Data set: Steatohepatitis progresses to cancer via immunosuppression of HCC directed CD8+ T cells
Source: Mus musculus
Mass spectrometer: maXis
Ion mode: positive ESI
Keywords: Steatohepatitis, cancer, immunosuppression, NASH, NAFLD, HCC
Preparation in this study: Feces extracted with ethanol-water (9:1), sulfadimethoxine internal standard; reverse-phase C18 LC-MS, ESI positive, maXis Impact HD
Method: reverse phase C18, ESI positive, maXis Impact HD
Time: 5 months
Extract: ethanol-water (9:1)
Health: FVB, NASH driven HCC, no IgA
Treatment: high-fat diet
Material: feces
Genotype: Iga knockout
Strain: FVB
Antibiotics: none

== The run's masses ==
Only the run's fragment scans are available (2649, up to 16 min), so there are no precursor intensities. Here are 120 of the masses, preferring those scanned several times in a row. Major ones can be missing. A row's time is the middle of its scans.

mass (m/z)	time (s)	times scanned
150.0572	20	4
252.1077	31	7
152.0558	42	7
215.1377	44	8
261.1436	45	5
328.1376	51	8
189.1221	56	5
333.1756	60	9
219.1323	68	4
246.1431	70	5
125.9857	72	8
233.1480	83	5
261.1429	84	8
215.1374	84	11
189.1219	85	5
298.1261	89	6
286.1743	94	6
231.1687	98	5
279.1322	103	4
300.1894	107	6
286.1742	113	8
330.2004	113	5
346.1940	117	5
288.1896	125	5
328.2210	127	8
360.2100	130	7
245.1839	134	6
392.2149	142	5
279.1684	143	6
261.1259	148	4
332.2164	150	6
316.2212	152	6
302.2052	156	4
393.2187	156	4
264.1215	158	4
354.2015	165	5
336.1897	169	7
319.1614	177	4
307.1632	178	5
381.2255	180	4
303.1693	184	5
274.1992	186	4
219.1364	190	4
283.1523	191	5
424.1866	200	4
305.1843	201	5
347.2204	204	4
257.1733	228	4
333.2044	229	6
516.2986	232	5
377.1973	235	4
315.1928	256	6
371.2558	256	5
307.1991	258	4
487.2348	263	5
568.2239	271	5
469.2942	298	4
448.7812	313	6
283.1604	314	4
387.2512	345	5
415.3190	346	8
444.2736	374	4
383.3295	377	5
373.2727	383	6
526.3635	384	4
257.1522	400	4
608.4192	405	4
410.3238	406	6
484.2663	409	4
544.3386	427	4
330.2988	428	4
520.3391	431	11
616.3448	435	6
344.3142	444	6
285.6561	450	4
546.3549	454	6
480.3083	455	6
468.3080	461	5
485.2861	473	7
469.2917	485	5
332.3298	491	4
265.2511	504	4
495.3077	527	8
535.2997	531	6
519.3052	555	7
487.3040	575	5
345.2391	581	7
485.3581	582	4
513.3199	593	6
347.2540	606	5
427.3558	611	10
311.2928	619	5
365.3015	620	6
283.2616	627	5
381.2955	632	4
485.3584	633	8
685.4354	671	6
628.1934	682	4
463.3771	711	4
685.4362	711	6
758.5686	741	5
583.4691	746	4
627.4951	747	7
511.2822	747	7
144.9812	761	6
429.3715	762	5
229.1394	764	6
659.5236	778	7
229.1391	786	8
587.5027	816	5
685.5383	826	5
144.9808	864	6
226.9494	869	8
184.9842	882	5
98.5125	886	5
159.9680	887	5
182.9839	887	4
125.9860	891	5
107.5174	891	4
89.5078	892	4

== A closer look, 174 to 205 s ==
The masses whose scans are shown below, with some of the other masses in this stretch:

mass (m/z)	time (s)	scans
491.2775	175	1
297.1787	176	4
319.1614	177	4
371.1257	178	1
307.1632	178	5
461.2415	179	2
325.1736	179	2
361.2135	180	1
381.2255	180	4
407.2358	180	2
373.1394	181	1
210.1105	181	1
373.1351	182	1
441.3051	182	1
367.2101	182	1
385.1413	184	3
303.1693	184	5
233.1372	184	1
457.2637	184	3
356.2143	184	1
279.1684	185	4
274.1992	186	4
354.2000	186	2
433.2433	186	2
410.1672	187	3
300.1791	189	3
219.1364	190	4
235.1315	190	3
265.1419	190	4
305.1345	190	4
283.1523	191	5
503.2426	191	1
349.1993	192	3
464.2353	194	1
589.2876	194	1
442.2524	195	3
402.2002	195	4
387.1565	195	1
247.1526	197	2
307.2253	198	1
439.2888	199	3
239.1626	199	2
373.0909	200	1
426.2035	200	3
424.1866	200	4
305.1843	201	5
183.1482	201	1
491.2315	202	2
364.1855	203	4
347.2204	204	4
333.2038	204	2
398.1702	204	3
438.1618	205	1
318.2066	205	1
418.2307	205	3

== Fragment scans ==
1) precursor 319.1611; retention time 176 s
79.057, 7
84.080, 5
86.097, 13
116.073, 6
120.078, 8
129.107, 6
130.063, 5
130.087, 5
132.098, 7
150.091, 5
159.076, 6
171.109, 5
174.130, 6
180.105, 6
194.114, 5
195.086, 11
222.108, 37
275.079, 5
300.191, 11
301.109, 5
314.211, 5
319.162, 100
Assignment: Tentative composition C15H24N2NaO4+. A better scan would help confirm this. Confidence 0.78.
Assigned peaks:
319.162 C15H24N2NaO4+ (precursor)
222.108 C10H17NNaO3+ (loss of C5H7NO)
194.114 C9H17NNaO2+
171.109 C6H16N2NaO2+
150.091 C9H12NO+
130.087 C6H12NO2+
120.078 C6H11NNa+
86.097 C5H12N+
84.080 C5H10N+

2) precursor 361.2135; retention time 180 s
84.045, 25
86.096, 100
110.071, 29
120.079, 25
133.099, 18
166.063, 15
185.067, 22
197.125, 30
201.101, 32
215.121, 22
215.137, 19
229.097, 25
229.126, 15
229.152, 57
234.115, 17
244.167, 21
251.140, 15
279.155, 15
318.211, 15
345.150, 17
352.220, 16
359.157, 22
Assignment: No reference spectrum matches. No confident formula. Low-mass fragments fit 86.096 C5H12N+, 84.045 C4H6NO+. Commonly read as 86.096 (leucine or isoleucine immonium), 84.045 (glutamate or glutamine fragment), though other structures fit.

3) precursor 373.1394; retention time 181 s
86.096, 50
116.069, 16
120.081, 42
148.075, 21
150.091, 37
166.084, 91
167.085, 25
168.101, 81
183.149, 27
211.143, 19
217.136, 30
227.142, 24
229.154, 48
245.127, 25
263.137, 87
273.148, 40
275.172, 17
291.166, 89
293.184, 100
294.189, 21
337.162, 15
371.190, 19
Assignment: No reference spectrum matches. No confident formula. Mass differences fit HCl to 337.162, SO3 to 293.184. Low-mass fragments fit 116.069 C5H10NO2+, 86.096 C5H12N+. Commonly read as 86.096 (leucine or isoleucine immonium), though other structures fit.

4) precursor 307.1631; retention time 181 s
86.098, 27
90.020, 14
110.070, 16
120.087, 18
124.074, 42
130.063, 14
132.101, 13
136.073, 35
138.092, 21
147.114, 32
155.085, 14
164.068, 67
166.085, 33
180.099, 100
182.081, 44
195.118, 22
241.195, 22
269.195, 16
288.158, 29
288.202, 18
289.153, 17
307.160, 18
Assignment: Tentative composition C16H23N2O4+. A better scan would help confirm this. Confidence 0.82.
Assigned peaks:
307.160 C16H23N2O4+ (precursor)
289.153 C16H21N2O3+ (loss of H2O)
195.118 C15H15+
182.081 C9H12NO3+
180.099 C10H14NO2+
166.085 C9H12NO2+
155.085 C12H11+
147.114 C6H15N2O2+
138.092 C8H12NO+
132.101 C6H14NO2+
130.063 C9H8N+
124.074 C7H10NO+
86.098 C5H12N+

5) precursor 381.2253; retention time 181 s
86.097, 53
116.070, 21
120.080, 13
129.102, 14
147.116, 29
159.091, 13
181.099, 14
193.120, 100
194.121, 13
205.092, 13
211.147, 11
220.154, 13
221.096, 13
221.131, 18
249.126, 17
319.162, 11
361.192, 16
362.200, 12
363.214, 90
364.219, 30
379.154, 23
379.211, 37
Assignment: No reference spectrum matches. No confident formula. Mass differences fit H2O to 363.214. Low-mass fragments fit 116.070 C5H10NO2+, 86.097 C5H12N+. Commonly read as 86.097 (leucine or isoleucine immonium), though other structures fit.

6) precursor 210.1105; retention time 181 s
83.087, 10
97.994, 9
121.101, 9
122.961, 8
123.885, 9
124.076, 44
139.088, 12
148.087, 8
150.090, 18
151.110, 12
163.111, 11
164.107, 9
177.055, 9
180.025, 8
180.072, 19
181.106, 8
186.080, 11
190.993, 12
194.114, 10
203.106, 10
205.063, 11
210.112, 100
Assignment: Tentative composition C11H16NO3+.

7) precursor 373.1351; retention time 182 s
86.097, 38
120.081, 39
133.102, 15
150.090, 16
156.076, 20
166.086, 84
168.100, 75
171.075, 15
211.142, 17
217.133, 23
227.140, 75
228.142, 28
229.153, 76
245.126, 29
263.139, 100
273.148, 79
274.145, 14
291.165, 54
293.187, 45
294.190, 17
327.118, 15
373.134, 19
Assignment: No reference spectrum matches. No confident formula. Low-mass fragments fit 86.097 C5H12N+. Commonly read as 86.097 (leucine or isoleucine immonium), though other structures fit.

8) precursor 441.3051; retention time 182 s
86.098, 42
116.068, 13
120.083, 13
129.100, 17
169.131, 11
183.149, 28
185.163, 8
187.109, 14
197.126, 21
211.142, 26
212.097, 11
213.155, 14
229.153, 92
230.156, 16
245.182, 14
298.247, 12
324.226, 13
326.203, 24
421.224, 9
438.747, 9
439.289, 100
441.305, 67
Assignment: Tentative composition C22H41N4O5+. Confidence 0.89.
Assigned peaks:
441.305 C22H41N4O5+ (precursor)
326.203 C16H28N3O4+
324.226 C17H30N3O3+
298.247 C16H32N3O2+
229.153 C11H21N2O3+
211.142 C11H19N2O2+
197.126 C10H17N2O2+
185.163 C10H21N2O+
183.149 C10H19N2O+
169.131 C9H17N2O+
129.100 C6H13N2O+

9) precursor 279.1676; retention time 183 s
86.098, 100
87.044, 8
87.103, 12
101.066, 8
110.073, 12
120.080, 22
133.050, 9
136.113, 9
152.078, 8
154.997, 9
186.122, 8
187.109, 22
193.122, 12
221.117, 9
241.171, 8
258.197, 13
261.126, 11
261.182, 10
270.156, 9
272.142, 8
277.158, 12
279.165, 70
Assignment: Composition C15H23N2O3+; not identified further. A better scan would help confirm this.

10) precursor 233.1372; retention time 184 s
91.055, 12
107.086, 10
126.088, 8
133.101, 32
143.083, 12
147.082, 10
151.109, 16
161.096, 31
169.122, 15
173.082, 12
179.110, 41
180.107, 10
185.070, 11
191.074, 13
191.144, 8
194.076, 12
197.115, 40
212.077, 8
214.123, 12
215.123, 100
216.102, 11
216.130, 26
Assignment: Tentative composition C11H21O5+. A better scan would help confirm this.

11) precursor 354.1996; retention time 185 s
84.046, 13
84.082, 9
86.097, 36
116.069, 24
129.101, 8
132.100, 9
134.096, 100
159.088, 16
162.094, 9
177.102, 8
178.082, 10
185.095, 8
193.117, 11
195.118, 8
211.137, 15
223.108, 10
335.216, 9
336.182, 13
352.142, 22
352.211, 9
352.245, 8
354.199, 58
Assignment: Ion C17H28N3O5+, likely [M+H]+ of C17H27N3O5; structure open. Confidence 0.90. Class: Carboxylic acids and derivatives. A better scan would help confirm this.
Assigned peaks:
354.199 C17H28N3O5+ (precursor)
195.118 C15H15+
193.117 C7H17N2O4+
185.095 C13H13O+
178.082 C5H12N3O4+
177.102 C10H13N2O+
134.096 C9H12N+
132.100 C6H14NO2+
129.101 C6H13N2O+
116.069 C5H10NO2+
86.097 C5H12N+
Possible structures for C17H27N3O5 [M+H]+ (probability):
CCC(C)C(NC(=O)C1CCCN1C=O)C(=O)N1CCCC1C(=O)O (in silico): 11%
CC(C)CC(NC(=O)C1CCCN1C=O)C(=O)N1CCCC1C(=O)O (in silico): 6%
not listed: 83%

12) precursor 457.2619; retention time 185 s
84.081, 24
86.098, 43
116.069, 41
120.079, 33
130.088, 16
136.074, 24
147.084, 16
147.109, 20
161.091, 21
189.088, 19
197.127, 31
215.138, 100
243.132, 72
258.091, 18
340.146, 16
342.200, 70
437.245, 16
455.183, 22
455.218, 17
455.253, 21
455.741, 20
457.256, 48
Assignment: Tentative composition C21H37N4O7+. A better scan would help confirm this. Confidence 0.77.
Assigned peaks:
342.200 C16H28N3O5+
340.146 C15H22N3O6+
243.132 C11H19N2O4+
215.138 C10H19N2O3+
197.127 C10H17N2O2+
161.091 C6H13N2O3+
136.074 C8H10NO+
120.079 C8H10N+
116.069 C5H10NO2+
86.098 C5H12N+
84.081 C5H10N+

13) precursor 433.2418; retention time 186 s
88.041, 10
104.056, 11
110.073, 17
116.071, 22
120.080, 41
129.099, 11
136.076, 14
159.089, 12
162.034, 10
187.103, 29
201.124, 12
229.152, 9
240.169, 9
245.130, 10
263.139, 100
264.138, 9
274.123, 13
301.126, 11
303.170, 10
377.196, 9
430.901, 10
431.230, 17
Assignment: Tentative composition C22H33N4O5+. A better scan would help confirm this. Confidence 0.68.
Assigned peaks:
303.170 C17H23N2O3+
301.126 C15H17N4O3+
274.123 C19H16NO+
263.139 C14H19N2O3+
240.169 C12H22N3O2+
229.152 C11H21N2O3+
201.124 C9H17N2O3+
136.076 C8H10NO+
120.080 C8H10N+
116.071 C5H10NO2+

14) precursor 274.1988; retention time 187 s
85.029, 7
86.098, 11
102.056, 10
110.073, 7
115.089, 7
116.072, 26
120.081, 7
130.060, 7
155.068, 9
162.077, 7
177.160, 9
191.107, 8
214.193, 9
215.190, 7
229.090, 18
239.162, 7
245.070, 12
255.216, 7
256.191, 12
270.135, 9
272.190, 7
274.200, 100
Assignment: Tentative composition C14H28NO4+. A better scan would help confirm this.

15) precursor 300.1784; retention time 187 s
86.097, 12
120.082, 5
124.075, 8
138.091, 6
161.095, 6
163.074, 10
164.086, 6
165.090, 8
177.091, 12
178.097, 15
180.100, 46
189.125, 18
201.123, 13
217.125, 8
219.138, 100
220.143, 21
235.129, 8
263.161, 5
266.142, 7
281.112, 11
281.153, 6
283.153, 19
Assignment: Composition C15H26NO5+; not identified further. Confidence 1.00.
Assigned peaks:
283.153 C15H23O5+ (loss of NH3)
235.129 C14H19O3+
219.138 C14H19O2+
189.125 C13H17O+
180.100 C10H14NO2+
165.090 C10H13O2+
163.074 C10H11O2+
161.095 C11H13O+

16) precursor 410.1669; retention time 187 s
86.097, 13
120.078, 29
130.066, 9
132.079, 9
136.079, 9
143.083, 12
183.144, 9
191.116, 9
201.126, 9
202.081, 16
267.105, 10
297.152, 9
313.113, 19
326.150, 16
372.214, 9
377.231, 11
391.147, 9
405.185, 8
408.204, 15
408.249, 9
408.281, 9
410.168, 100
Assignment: Ion C20H25N3NaO5+, likely [M+Na]+ of C20H25N3O5; structure open. This ion alone may not settle the call. Confidence 0.92.
Assigned peaks:
410.168 C20H25N3NaO5+ (precursor)
130.066 C9H8N+
86.097 C5H12N+

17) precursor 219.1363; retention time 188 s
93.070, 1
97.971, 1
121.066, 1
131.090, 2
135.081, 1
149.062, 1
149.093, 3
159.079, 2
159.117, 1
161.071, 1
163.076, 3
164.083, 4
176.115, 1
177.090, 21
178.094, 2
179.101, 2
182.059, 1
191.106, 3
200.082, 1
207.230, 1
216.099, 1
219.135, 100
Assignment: Composition C14H19O2+; not identified further. Confidence 0.99.
Assigned peaks:
219.135 C14H19O2+ (precursor)
191.106 C12H15O2+ (loss of C2H4)
177.090 C11H13O2+ (loss of C3H6)
163.076 C10H11O2+ (loss of C4H8)
159.117 C12H15+ (loss of C2H4O2)
159.079 C11H11O+ (loss of C3H8O)
135.081 C9H11O+ (loss of C5H8O)
121.066 C8H9O+ (loss of C6H10O)
93.070 C7H9+
Possible structures for C14H18O2 [M+H]+ (probability):
2,2,7,7-tetramethyl-3,6-dihydrofuro[3,2-g][1]benzofuran, CC1(C)Cc2ccc3c(c2O1)OC(C)(C)C3: 6%
3,8-dimethyl-2,3,4,7,8,9-hexahydropyrano[2,3-g]chromene, CC1COc2cc3c(cc2C1)OCC(C)C3: 5%
2,2-dimethyl-7-(2-methylprop-2-enoxy)-3H-1-benzofuran, C=C(C)COc1cccc2c1OC(C)(C)C2: 4%
not listed: 85%

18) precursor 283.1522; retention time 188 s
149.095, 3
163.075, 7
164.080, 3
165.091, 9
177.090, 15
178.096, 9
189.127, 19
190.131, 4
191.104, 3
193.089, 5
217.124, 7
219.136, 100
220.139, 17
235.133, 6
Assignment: Ion C15H23O5+, likely [M+H]+ of C15H22O5; structure open. Confidence 0.97.
Assigned peaks:
235.133 C14H19O3+ (loss of CH4O2)
219.136 C14H19O2+ (loss of CH2O2 + H2O)
189.127 C13H17O+ (loss of C2H6O4)
177.090 C11H13O2+
165.091 C10H13O2+
163.075 C10H11O2+

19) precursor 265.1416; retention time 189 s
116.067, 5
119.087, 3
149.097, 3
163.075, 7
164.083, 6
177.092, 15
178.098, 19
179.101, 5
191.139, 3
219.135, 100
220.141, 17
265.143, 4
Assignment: Appears at about the same time as scan 18, and the two masses fit one molecule, C15H22O5, as [M+H]+ there and [M+H-H2O]+ here. That would make the ion C15H21O4+.
Assigned peaks:
265.143 C15H21O4+ (precursor)
219.135 C14H19O2+ (loss of CH2O2)
177.092 C11H13O2+ (loss of C4H8O2)
163.075 C10H11O2+

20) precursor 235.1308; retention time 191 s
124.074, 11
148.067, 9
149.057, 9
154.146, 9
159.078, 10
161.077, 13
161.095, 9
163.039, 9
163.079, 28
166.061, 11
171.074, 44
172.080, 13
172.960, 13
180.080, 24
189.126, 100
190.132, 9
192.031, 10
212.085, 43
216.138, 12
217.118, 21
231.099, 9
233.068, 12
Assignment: Tentative composition C14H19O3+. Much of the strong signal is not assigned to this ion.

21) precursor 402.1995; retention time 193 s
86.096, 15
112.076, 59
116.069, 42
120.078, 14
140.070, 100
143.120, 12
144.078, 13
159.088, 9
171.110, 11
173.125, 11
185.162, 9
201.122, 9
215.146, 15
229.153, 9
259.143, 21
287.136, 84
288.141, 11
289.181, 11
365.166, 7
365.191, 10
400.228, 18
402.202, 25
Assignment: Ion C21H28N3O5+, likely [M+H]+ of C21H27N3O5; structure open. Confidence 0.92.
Assigned peaks:
402.202 C21H28N3O5+ (precursor)
289.181 C18H25O3+
287.136 C16H19N2O3+
259.143 C15H19N2O2+
229.153 C11H21N2O3+
201.122 C9H17N2O3+
185.162 C10H21N2O+
171.110 C8H15N2O2+
140.070 C7H10NO2+
116.069 C5H10NO2+
112.076 C6H10NO+
86.096 C5H12N+
Possible structures for C21H27N3O5 [M+H]+ (probability):
CC(=O)N1CCCC1C(=O)NC(Cc1ccccc1)C(=O)N1CCCC1C(=O)O (in silico): 23%
not listed: 77%

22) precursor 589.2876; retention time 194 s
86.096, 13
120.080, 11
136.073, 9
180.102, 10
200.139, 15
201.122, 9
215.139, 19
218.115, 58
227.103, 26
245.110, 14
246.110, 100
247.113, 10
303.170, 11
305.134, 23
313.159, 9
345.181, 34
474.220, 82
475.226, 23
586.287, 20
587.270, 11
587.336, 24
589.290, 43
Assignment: Ion C29H41N4O9+, likely [M+H]+ of C29H40N4O9; structure open. Confidence 0.88.
Assigned peaks:
589.290 C29H41N4O9+ (precursor)
474.220 C24H32N3O7+
246.110 C14H16NO3+
218.115 C13H16NO2+
215.139 C10H19N2O3+
201.122 C9H17N2O3+
200.139 C9H18N3O2+
180.102 C10H14NO2+
120.080 C8H10N+
86.096 C5H12N+

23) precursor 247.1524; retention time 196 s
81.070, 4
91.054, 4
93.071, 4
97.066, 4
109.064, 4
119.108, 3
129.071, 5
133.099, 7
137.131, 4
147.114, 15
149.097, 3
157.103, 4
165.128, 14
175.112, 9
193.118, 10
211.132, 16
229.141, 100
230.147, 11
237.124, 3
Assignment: Ion C12H23O5+, likely [M+H]+ of C12H22O5; structure open. Confidence 0.95.
Assigned peaks:
229.141 C12H21O4+ (loss of H2O)
211.132 C12H19O3+ (loss of 2 H2O)
175.112 C12H15O+
165.128 C11H17O+
137.131 C10H17+
133.099 C10H13+
129.071 C10H9+
91.054 C7H7+

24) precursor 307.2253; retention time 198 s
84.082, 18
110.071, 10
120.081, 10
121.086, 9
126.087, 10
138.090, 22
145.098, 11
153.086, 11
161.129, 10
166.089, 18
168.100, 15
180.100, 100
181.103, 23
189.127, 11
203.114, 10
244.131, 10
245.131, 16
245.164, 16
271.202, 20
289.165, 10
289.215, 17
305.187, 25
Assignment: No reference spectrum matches. No confident formula. Mass differences fit H2O to 289.215. Low-mass fragments fit 84.082 C5H10N+. Commonly read as 84.082 (lysine or pipecolate immonium), though other structures fit.

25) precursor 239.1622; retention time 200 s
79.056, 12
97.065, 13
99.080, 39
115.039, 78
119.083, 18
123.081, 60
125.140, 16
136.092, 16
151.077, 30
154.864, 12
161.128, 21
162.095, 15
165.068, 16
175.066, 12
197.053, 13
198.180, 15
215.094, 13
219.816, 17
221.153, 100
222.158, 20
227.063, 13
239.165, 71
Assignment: Composition C14H23O3+; not identified further.

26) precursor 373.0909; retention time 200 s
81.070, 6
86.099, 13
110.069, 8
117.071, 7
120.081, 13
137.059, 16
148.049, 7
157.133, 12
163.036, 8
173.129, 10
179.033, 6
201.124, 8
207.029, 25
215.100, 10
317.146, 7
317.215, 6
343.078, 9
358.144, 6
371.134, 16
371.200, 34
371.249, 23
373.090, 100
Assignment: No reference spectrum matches. No confident formula. Mass differences fit CH2O to 343.078. Low-mass fragments fit 81.070 C6H9+.

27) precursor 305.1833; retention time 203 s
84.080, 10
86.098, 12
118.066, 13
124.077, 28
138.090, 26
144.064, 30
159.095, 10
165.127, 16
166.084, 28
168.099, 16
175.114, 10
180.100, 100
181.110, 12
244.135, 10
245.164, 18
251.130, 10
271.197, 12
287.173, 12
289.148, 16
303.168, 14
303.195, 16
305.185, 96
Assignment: Ion C17H25N2O3+, likely [M+H]+ of C17H24N2O3; structure open. A better scan would help confirm this. Confidence 0.71.
Assigned peaks:
305.185 C17H25N2O3+ (precursor)
287.173 C17H23N2O2+ (loss of H2O)
245.164 C15H21N2O+ (loss of C2H4O2)
180.100 C10H14NO2+
166.084 C9H12NO2+
165.127 C11H17O+
144.064 C6H10NO3+
138.090 C8H12NO+
124.077 C7H10NO+
118.066 C8H8N+
84.080 C5H10N+

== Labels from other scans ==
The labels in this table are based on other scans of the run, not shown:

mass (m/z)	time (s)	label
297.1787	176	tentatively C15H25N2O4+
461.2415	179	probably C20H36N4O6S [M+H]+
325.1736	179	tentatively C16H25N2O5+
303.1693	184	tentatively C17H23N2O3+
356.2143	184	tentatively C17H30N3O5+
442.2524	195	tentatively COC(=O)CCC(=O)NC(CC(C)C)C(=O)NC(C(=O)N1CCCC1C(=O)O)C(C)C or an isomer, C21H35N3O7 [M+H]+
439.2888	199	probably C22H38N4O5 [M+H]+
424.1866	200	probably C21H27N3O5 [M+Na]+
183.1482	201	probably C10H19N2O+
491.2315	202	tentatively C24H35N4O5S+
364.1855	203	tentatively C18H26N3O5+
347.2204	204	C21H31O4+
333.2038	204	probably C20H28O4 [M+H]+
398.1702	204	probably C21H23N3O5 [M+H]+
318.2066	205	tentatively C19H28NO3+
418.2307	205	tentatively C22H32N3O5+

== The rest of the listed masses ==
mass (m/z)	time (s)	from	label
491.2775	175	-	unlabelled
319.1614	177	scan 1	tentatively C15H24N2NaO4+
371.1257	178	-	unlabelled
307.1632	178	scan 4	tentatively C16H23N2O4+
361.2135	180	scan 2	unlabelled
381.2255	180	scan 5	unlabelled
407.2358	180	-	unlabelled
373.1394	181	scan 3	unlabelled
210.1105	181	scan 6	tentatively C11H16NO3+
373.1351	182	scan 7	unlabelled
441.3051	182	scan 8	tentatively C22H41N4O5+
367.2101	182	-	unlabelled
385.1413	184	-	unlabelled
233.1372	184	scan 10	tentatively C11H21O5+
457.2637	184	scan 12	tentatively C21H37N4O7+
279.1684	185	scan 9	probably C15H23N2O3+
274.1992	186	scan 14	tentatively C14H28NO4+
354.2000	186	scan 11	probably C17H27N3O5 [M+H]+
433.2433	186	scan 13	tentatively C22H33N4O5+
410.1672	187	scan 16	probably C20H25N3O5 [M+Na]+
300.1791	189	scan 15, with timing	probably [M+NH4]+ of the molecule that gives 283.1523 (C15H22O5)
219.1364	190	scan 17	C14H19O2+
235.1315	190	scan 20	tentatively C14H19O3+ (the spectrum may be mixed)
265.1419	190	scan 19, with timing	probably [M+H-H2O]+ of the molecule that gives 283.1523 (C15H22O5)
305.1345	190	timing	probably [M+Na]+ of the molecule that gives 283.1523 (C15H22O5)
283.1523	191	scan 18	probably C15H22O5 [M+H]+
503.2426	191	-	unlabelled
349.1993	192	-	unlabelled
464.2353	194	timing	probably [M+Na]+ of the molecule that gives 442.2524 (C21H35N3O7)
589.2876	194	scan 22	probably C29H40N4O9 [M+H]+
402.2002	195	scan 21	probably C21H27N3O5 [M+H]+
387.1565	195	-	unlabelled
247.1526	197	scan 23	probably C12H22O5 [M+H]+
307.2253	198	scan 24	unlabelled
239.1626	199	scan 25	probably C14H23O3+
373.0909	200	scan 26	unlabelled
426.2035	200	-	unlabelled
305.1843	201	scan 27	probably C17H24N2O3 [M+H]+
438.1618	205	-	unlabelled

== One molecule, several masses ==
- At 191 s, 4 masses probably come from one molecule, C15H22O5: 283.1523 [M+H]+, 305.1345 [M+Na]+, 300.1791 [M+NH4]+ and 265.1419 [M+H-H2O]+.
- At 195 s, 2 masses probably come from one molecule, tentatively COC(=O)CCC(=O)NC(CC(C)C)C(=O)NC(C(=O)N1CCCC1C(=O)O)C(C)C or an isomer (C21H35N3O7): 442.2524 [M+H]+ and 464.2353 [M+Na]+.